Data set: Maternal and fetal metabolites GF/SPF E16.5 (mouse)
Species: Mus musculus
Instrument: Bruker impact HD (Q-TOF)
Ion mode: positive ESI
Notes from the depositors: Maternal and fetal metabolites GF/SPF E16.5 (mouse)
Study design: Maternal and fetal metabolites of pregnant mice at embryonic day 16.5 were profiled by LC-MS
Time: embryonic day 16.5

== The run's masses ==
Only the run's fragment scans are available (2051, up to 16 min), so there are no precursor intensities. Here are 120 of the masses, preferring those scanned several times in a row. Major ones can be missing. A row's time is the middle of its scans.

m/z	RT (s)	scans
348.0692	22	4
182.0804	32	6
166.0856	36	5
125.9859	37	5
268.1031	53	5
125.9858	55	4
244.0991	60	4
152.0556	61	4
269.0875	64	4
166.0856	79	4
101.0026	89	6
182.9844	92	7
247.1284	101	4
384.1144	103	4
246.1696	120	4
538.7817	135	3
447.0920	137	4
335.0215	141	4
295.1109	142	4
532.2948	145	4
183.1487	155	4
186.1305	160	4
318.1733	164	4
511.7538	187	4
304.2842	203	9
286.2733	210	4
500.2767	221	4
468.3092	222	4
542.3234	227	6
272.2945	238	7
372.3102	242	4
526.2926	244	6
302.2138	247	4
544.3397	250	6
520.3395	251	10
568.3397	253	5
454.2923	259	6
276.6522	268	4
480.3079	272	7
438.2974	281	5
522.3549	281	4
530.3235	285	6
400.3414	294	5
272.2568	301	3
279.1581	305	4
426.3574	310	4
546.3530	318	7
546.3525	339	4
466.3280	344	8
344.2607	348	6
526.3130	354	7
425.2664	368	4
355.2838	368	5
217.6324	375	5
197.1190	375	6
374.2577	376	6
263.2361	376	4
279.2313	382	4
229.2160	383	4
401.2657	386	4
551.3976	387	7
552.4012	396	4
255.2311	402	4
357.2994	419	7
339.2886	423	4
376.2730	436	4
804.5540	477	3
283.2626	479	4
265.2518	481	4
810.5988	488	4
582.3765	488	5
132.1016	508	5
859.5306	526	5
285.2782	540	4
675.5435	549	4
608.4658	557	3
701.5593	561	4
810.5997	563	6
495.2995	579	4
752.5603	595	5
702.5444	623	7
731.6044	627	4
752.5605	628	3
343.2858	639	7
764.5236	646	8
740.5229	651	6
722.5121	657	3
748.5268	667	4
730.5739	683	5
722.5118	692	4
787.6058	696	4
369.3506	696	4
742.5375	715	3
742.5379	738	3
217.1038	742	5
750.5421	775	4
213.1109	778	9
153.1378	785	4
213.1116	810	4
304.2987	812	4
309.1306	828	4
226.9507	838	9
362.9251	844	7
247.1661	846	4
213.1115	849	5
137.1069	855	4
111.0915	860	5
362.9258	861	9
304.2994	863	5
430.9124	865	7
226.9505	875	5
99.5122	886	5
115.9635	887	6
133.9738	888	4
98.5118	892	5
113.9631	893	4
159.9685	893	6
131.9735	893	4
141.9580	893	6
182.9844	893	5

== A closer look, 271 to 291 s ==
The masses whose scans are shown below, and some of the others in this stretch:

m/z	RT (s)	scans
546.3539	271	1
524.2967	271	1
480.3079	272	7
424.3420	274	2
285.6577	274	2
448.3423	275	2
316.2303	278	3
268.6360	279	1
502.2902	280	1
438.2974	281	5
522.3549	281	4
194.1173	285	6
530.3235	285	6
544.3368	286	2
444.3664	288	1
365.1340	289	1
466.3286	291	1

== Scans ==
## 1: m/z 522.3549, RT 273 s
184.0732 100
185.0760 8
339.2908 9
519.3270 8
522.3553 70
Level 3: LPC 18:1 | C26H52NO7P | [M+H]+.
Assigned peaks:
  184.0732 C5H15NO4P+
  522.3553 C26H53NO7P+ (precursor)

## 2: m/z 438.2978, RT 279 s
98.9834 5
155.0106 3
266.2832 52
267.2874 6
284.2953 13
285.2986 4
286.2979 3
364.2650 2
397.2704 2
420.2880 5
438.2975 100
Tentative: LPE O-16:1 (C21H44NO6P, [M+H]+). The chain is known only by its carbons and double bonds.
Assigned peaks:
  98.9834 H4O4P+
  155.0106 C3H8O5P+
  266.2832 C18H36N+
  284.2953 C18H38NO+
  420.2880 C21H43NO5P+
  438.2975 C21H45NO6P+ (precursor)

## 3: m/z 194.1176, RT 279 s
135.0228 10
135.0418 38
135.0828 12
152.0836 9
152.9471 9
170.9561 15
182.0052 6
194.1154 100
Tentative composition C11H16NO2+.

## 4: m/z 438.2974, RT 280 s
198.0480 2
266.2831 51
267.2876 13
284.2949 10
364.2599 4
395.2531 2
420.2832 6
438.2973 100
Level 3: C21H44NO6P | [M+H]+ | LPE O-16:1 or isomer. Double-bond position and branching are not determined.
Assigned peaks:
  266.2831 C18H36N+
  284.2949 C18H38NO+
  364.2599 C18H39NO4P+
  438.2973 C21H45NO6P+ (precursor)

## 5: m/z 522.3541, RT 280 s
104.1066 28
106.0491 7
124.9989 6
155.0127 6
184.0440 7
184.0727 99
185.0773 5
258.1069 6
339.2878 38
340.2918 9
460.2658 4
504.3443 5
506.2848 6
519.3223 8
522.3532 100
LPC 18:1, C26H52NO7P, [M+H]+; lysophosphatidylcholine by its class-specific fragments.
Assigned peaks:
  104.1066 C5H14NO+
  106.0491 C3H8NO3+
  124.9989 C2H6O4P+
  184.0727 C5H15NO4P+
  339.2878 C21H39O3+
  504.3443 C26H51NO6P+
  522.3532 C26H53NO7P+ (precursor)

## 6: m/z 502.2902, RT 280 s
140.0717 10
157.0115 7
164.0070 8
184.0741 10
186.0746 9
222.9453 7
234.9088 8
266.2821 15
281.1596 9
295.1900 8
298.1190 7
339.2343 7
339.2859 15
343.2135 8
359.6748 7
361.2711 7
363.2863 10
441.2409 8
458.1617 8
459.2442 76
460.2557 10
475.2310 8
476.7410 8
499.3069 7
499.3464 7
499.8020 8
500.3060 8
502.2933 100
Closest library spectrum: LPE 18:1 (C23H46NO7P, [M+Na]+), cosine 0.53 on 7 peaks; too weak to name it. Formula candidates: C23H46NNaO7P+ 0.15.

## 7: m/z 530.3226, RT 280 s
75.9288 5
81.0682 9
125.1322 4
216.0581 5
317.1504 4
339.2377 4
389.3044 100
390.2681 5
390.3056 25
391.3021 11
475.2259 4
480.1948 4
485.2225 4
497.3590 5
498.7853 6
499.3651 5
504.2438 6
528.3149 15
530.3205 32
LPE 22:4, C27H48NO7P, [M+H]+; lysophosphatidylethanolamine by its class-specific fragments.
Assigned peaks:
  125.1322 C9H17+
  317.1504 C15H26O5P+
  389.3044 C25H41O3+
  530.3205 C27H49NO7P+ (precursor)

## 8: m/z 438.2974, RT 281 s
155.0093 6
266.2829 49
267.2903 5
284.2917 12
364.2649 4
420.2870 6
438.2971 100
Tentative: LPE O-16:1 (C21H44NO6P, [M+H]+). The chain is known only by its carbons and double bonds.
Assigned peaks:
  155.0093 C3H8O5P+
  266.2829 C18H36N+
  438.2971 C21H45NO6P+ (precursor)

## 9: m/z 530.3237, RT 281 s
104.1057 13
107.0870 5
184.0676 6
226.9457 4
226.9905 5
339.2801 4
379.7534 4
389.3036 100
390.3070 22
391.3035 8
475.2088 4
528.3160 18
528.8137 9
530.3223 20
Composition C27H49NO7P+; not identified further. (p = 0.98).
Assigned peaks:
  104.1057 C5H14NO+
  389.3036 C25H41O3+
  530.3223 C27H49NO7P+ (precursor)

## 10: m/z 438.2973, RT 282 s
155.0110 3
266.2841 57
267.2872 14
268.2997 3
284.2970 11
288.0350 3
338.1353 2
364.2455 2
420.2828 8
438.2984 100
Ion C21H45NO6P+, likely [M+H]+ of C21H44NO6P; structure open. (p = 0.92).
Assigned peaks:
  266.2841 C18H36N+
  268.2997 C18H38N+
  420.2828 C21H43NO5P+
  438.2984 C21H45NO6P+ (precursor)

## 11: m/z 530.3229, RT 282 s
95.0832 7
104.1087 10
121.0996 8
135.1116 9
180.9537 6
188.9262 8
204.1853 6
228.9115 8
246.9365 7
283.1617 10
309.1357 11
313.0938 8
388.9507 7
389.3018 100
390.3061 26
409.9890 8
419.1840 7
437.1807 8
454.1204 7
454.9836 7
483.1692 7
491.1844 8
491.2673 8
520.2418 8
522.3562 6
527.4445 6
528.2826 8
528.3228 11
Level 3: LPE 22:4 | C27H48NO7P | [M+H]+.
Assigned peaks:
  121.0996 C9H13+
  180.9537 C3H2O7P+
  389.3018 C25H41O3+

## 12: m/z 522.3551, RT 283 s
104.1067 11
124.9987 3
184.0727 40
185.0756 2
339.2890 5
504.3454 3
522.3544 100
Lipid: LPC 18:1 (C26H52NO7P, [M+H]+). The chain is known only by its carbons and double bonds.
Assigned peaks:
  104.1067 C5H14NO+
  124.9987 C2H6O4P+
  184.0727 C5H15NO4P+
  339.2890 C21H39O3+
  504.3454 C26H51NO6P+
  522.3544 C26H53NO7P+ (precursor)

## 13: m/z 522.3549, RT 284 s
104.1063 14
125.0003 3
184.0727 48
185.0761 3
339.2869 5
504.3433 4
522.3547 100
Fragments are those of a lysophosphatidylcholine. Mass fits LPC 18:1, C26H52NO7P, as [M+H]+.
Assigned peaks:
  104.1063 C5H14NO+
  125.0003 C2H6O4P+
  184.0727 C5H15NO4P+
  339.2869 C21H39O3+
  504.3433 C26H51NO6P+
  522.3547 C26H53NO7P+ (precursor)

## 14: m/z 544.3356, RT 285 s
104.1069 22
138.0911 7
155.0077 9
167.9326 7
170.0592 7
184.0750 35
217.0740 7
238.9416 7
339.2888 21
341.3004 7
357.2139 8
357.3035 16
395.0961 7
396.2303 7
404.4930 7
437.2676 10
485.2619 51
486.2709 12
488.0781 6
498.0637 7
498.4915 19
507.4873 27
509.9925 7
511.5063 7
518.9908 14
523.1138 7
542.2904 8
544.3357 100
This mass peaks at the same time as that of scan 1, and the two masses fit one molecule, C26H52NO7P, as [M+H]+ there and [M+Na]+ here. The ion is then C26H52NNaO7P+.

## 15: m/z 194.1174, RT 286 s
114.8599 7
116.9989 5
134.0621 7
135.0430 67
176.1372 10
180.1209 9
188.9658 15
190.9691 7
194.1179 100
Composition C11H16NO2+; not identified further. (p = 0.92).
Assigned peaks:
  135.0430 C8H7O2+
  194.1179 C11H16NO2+ (precursor)

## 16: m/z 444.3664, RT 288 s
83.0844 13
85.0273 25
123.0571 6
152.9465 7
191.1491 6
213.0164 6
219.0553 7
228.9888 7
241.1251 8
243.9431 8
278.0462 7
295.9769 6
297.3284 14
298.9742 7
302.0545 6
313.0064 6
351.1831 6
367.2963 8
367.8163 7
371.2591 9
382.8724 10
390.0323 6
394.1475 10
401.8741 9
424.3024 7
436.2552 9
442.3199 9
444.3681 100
Small ions: 83.0844 C6H11+.

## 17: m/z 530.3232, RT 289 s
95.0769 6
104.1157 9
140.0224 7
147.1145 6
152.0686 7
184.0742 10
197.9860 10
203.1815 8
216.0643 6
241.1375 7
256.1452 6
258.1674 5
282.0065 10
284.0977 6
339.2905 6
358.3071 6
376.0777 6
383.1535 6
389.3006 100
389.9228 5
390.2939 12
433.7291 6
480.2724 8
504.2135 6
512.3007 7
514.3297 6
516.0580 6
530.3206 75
Composition C27H49NO7P+; not identified further. (p = 0.98). Likely class: Glycerophospholipids.
Assigned peaks:
  216.0643 C12H10NO3+
  258.1674 C13H24NO4+
  358.3071 C24H40NO+
  389.3006 C25H41O3+
  530.3206 C27H49NO7P+ (precursor)

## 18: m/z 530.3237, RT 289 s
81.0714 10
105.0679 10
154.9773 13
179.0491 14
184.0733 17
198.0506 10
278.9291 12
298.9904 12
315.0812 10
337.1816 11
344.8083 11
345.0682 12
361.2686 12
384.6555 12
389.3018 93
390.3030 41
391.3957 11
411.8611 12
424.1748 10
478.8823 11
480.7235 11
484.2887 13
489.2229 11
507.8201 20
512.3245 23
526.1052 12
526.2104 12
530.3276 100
Level 4: C27H49NO7P+.
Assigned peaks:
  179.0491 C13H7O+
  184.0733 C5H15NO4P+
  198.0506 C5H13NO5P+
  389.3018 C25H41O3+
  530.3276 C27H49NO7P+ (precursor)

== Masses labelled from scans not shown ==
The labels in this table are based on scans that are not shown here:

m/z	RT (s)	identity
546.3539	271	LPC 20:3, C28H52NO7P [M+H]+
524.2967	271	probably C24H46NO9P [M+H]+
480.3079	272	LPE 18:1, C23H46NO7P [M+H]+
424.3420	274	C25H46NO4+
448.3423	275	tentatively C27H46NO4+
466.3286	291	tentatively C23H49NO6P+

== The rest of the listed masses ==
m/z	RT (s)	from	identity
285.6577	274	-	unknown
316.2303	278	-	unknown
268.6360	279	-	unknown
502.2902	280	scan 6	unknown
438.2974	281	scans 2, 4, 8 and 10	tentatively LPE O-16:1 or an isomer, C21H44NO6P [M+H]+
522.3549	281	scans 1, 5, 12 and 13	LPC 18:1, C26H52NO7P [M+H]+
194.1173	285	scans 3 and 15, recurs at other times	tentatively C11H16NO2+ (perhaps background, or a peak's tail)
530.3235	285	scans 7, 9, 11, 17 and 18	LPE 22:4, C27H48NO7P [M+H]+
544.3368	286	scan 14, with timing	probably [M+Na]+ of the molecule that gives 522.3549 (LPC 18:1)
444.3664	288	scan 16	unknown
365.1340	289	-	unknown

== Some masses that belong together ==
- At 281 s, 2 masses probably come from one molecule, LPC 18:1 (C26H52NO7P): 522.3549 [M+H]+ and 544.3368 [M+Na]+.